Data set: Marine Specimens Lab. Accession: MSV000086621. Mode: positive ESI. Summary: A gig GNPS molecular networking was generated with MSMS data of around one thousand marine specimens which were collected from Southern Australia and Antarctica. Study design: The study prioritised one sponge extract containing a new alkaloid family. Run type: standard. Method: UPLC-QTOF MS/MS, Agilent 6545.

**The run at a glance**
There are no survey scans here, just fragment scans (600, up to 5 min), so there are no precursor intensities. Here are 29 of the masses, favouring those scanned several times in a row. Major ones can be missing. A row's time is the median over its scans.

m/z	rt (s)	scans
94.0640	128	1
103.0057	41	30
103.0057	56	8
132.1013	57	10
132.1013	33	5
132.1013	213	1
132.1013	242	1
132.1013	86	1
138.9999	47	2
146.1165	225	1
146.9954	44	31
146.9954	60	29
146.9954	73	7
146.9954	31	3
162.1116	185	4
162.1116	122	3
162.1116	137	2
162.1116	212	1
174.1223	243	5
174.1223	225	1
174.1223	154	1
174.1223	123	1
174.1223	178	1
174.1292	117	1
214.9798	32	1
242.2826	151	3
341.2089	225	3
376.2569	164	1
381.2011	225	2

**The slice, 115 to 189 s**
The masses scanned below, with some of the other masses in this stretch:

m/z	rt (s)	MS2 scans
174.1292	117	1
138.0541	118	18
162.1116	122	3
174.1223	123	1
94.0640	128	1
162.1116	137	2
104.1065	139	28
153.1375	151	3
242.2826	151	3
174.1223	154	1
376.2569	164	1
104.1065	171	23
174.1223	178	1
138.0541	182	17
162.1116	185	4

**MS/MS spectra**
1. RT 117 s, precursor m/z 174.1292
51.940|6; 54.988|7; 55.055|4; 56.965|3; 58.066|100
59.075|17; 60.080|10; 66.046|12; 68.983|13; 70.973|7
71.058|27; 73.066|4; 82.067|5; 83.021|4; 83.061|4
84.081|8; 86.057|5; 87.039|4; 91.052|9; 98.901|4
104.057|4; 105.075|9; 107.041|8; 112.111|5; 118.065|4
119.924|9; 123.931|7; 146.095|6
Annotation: Small ions: 60.080 C3H10N+. Formula candidates: C9H20NS+ 0.16. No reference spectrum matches.

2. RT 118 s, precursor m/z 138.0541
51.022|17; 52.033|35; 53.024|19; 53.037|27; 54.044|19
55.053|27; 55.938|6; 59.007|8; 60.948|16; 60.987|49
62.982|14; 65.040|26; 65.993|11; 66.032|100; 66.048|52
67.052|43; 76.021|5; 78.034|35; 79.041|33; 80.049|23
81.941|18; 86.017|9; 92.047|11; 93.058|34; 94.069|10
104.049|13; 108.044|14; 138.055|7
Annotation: The ion is C7H8NO2+. Confidence 1.00. Likely class: Pyridines and derivatives.
Peak assignments: 51.022 C4H3+ (C3H5NO2 lost); 53.037 C4H5+ (C3H3NO2 lost); 55.053 C4H7+ (C3HNO2 lost); 65.040 C5H5+ (C2H3NO2 lost); 66.032 C4H4N+ (C3H4O2 lost); 78.034 C5H4N+ (C2H4O2 lost); 80.049 C5H6N+ (C2H2O2 lost); 108.044 C6H6NO+ (CH2O lost); 138.055 C7H8NO2+ precursor

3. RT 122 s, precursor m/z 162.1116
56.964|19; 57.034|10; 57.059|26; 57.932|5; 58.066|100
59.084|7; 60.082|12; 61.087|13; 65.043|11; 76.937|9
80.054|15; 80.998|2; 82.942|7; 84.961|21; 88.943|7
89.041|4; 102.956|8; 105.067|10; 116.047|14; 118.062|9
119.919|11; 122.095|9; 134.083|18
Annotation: Ion formula probably C7H16NO3+. Confidence 0.89.
Peak assignments: 57.034 C3H5O+ (C4H11NO2 lost); 58.066 C3H8N+ (C4H8O3 lost); 60.082 C3H10N+ (C4H6O3 lost)

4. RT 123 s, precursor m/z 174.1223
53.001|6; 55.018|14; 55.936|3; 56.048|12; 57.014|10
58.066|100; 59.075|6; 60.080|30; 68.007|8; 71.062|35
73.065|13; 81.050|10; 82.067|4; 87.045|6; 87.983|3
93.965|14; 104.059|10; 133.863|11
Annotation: Ion formula probably C7H16N3O2+. A better scan would help confirm this. Confidence 0.79.
Peak assignments: 53.001 C3HO+; 55.018 C3H3O+ (C4H13N3O lost); 56.048 C3H6N+ (C4H10N2O2 lost); 58.066 C3H8N+ (C4H8N2O2 lost); 60.080 C3H10N+ (C4H6N2O2 lost); 73.065 C4H9O+ (C3H7N3O lost); 87.045 C4H7O2+ (C3H9N3 lost)

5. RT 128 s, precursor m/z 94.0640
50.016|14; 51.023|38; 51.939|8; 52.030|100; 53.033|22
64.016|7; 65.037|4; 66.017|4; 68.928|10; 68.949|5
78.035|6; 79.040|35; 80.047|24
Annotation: The ion is C6H8N+. Confidence 1.00. Likely class: Pyridines and derivatives. Possibly formed in the source.
Peak assignments: 51.023 C4H3+ (C2H5N lost); 78.035 C5H4N+ (CH4 lost)

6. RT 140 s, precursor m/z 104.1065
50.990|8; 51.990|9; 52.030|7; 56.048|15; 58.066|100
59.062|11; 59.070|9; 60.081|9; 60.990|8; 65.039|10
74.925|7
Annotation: The ion is C5H14NO+. Confidence 1.00. Likely class: Organonitrogen compounds.
Peak assignments: 56.048 C3H6N+; 58.066 C3H8N+ (C2H6O lost); 60.081 C3H10N+ (C2H4O lost)

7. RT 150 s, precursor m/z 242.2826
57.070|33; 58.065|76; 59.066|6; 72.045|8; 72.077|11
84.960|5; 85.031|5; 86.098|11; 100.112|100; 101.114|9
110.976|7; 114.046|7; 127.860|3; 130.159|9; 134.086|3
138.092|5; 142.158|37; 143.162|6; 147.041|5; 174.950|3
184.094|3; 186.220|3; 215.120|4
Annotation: [M]+ of C16H36N; best candidate, uncertain: Tetrabutylammonium, CCCC[N+](CCCC)(CCCC)CCCC. Confidence 0.56. Likely class: Organonitrogen compounds.
Possible structures for C16H36N [M]+ (probability): Tetrabutylammonium, CCCC[N+](CCCC)(CCCC)CCCC: 56%; something else: 44%
Peak assignments: 57.070 C4H9+ (C12H27N lost); 58.065 C3H8N+ (C13H28 lost); 100.112 C6H14N+ (C10H22 lost); 130.159 C8H20N+ (C8H16 lost); 142.158 C9H20N+ (C7H16 lost)

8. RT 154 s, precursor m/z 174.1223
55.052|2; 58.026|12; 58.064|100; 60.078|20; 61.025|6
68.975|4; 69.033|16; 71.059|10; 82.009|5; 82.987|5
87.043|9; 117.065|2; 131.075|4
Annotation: Ion formula probably C7H16N3O2+. A better scan would help confirm this. Confidence 0.76.
Peak assignments: 58.064 C3H8N+ (C4H8N2O2 lost); 69.033 C4H5O+ (C3H11N3O lost); 71.059 C3H7N2+ (C4H9NO2 lost)

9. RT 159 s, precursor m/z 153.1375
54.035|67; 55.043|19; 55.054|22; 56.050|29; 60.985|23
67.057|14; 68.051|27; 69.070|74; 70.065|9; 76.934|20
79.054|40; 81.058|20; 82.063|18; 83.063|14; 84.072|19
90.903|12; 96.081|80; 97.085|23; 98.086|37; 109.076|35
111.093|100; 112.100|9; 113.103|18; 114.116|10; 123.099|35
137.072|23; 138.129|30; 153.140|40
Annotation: The ion is C9H17N2+. Confidence 0.99.
Peak assignments: 54.035 C3H4N+ (C6H13N lost); 55.054 C4H7+ (C5H10N2 lost); 56.050 C3H6N+ (C6H11N lost); 69.070 C5H9+ (C4H8N2 lost); 70.065 C4H8N+ (C5H9N lost); 79.054 C6H7+ (C3H10N2 lost); 96.081 C6H10N+ (C3H7N lost); 109.076 C6H9N2+ (C3H8 lost); 111.093 C6H11N2+ (C3H6 lost); 153.140 C9H17N2+ precursor

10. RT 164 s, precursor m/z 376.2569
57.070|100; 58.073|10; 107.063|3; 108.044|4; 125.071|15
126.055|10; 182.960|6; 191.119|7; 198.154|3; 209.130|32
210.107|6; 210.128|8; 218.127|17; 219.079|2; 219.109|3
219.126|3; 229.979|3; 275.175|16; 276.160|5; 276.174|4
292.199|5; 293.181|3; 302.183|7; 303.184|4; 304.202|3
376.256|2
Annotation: [M+H]+ of C21H33N3O3, probably CC(C)(C)C(=O)Nc1cc(NC(=O)C(C)(C)C)cc(NC(=O)C(C)(C)C)c1. Confidence 0.72. Likely class: Benzene and substituted derivatives.
Possible structures for C21H33N3O3 [M+H]+ (probability): CC(C)(C)C(=O)Nc1cc(NC(=O)C(C)(C)C)cc(NC(=O)C(C)(C)C)c1: 72%; something else: 28%
Peak assignments: 57.070 C4H9+ (*C(C)(C)C); 125.071 C6H9N2O+; 126.055 C6H8NO2+; 191.119 C11H15N2O+ (C10H19NO2 lost); 209.130 C11H17N2O2+ (C10H17NO lost); 218.127 C12H16N3O+ (C9H18O2 lost); 275.175 C16H23N2O2+ (*c1cc(NC(=O)C(C)(C)C)cc(NC(=O)C(C)(C)C)c1); 276.160 C16H22NO3+ (C5H12N2 lost); 376.256 C21H34N3O3+ precursor

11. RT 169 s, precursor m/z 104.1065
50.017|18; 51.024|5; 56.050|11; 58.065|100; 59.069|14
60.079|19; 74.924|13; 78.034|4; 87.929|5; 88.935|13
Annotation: The ion is C5H14NO+. Confidence 1.00. Likely class: Organonitrogen compounds.
Peak assignments: 56.050 C3H6N+; 58.065 C3H8N+ (C2H6O lost); 60.079 C3H10N+ (C2H4O lost)

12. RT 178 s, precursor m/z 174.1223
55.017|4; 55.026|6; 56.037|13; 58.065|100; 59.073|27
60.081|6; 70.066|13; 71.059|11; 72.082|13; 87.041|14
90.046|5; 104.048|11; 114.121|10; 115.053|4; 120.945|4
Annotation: Ion formula probably C7H16N3O2+. Confidence 0.83.
Peak assignments: 55.017 C3H3O+ (C4H13N3O lost); 58.065 C3H8N+ (C4H8N2O2 lost); 60.081 C3H10N+ (C4H6N2O2 lost); 70.066 C4H8N+ (C3H8N2O2 lost); 71.059 C3H7N2+ (C4H9NO2 lost); 72.082 C4H10N+ (C3H6N2O2 lost)

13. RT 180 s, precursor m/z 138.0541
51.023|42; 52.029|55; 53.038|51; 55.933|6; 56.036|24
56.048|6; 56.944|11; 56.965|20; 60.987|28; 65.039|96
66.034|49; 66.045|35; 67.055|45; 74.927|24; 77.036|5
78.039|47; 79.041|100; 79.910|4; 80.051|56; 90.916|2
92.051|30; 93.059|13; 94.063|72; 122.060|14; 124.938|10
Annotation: The ion is C7H8NO2+. Confidence 1.00. Likely class: Pyridines and derivatives.
Peak assignments: 51.023 C4H3+ (C3H5NO2 lost); 53.038 C4H5+ (C3H3NO2 lost); 65.039 C5H5+ (C2H3NO2 lost); 66.034 C4H4N+ (C3H4O2 lost); 67.055 C5H7+ (C2HNO2 lost); 92.051 C6H6N+ (CH2O2 lost)

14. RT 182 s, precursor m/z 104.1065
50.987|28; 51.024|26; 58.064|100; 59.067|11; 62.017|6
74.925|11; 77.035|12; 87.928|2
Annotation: The ion is C5H14NO+. Confidence 0.99.
Peak assignments: 58.064 C3H8N+ (C2H6O lost)

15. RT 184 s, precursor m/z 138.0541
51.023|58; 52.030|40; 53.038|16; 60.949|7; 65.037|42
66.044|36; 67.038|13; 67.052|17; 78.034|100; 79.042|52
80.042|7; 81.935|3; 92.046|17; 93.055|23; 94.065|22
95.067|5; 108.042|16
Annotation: The ion is C7H8NO2+. Confidence 1.00. Likely class: Pyridines and derivatives.
Peak assignments: 51.023 C4H3+ (C3H5NO2 lost); 53.038 C4H5+ (C3H3NO2 lost); 65.037 C5H5+ (C2H3NO2 lost); 78.034 C5H4N+ (C2H4O2 lost); 94.065 C6H8N+ (CO2 lost)

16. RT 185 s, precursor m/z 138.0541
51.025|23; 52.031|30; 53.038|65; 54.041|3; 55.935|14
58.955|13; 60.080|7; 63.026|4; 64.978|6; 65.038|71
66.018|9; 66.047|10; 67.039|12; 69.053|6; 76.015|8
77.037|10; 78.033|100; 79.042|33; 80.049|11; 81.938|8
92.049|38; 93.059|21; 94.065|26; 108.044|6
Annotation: The ion is C7H8NO2+. Confidence 1.00. Likely class: Pyridines and derivatives.
Peak assignments: 53.038 C4H5+ (C3H3NO2 lost); 65.038 C5H5+ (C2H3NO2 lost); 78.033 C5H4N+ (C2H4O2 lost); 80.049 C5H6N+ (C2H2O2 lost); 92.049 C6H6N+ (CH2O2 lost); 94.065 C6H8N+ (CO2 lost); 108.044 C6H6NO+ (CH2O lost)

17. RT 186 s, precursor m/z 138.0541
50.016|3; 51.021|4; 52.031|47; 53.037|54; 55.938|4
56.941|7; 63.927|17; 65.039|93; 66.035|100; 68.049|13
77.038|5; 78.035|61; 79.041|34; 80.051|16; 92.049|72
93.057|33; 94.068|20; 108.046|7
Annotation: The ion is C7H8NO2+. Confidence 1.00. Likely class: Pyridines and derivatives.
Peak assignments: 65.039 C5H5+ (C2H3NO2 lost); 66.035 C4H4N+ (C3H4O2 lost); 68.049 C4H6N+ (C3H2O2 lost); 77.038 C6H5+ (CH3NO2 lost); 78.035 C5H4N+ (C2H4O2 lost); 92.049 C6H6N+ (CH2O2 lost)

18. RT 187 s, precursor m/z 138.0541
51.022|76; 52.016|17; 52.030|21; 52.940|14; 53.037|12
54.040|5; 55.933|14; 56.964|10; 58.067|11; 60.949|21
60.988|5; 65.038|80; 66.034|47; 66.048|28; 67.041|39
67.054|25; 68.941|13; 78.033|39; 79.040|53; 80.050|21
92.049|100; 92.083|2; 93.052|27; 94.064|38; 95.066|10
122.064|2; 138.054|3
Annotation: The ion is C7H8NO2+. Confidence 1.00.
Peak assignments: 51.022 C4H3+ (C3H5NO2 lost); 65.038 C5H5+ (C2H3NO2 lost); 66.034 C4H4N+ (C3H4O2 lost); 67.054 C5H7+ (C2HNO2 lost); 78.033 C5H4N+ (C2H4O2 lost); 80.050 C5H6N+ (C2H2O2 lost); 92.049 C6H6N+ (CH2O2 lost); 94.064 C6H8N+ (CO2 lost); 138.054 C7H8NO2+ precursor

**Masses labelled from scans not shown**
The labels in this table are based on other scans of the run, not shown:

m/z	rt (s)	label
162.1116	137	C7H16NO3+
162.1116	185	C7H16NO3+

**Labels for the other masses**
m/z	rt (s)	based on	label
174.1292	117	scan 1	unlabelled
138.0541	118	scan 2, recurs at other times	C7H8NO2+ (perhaps background, or a peak's tail)
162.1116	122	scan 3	tentatively C7H16NO3+
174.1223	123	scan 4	tentatively C7H16N3O2+
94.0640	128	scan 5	C6H8N+
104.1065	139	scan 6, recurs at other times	C5H14NO+ (perhaps background, or a peak's tail)
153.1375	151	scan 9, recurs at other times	C9H17N2+ (perhaps background, or a peak's tail)
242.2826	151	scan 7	tentatively Tetrabutylammonium, C16H36N [M]+, usually a lab contaminant
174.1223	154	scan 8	tentatively C7H16N3O2+
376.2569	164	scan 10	likely CC(C)(C)C(=O)Nc1cc(NC(=O)C(C)(C)C)cc(NC(=O)C(C)(C)C)c1, C21H33N3O3 [M+H]+, usually a lab contaminant
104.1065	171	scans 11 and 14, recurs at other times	C5H14NO+ (perhaps background, or a peak's tail)
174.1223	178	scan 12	tentatively C7H16N3O2+
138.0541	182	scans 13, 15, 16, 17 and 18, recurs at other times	C7H8NO2+ (perhaps background, or a peak's tail)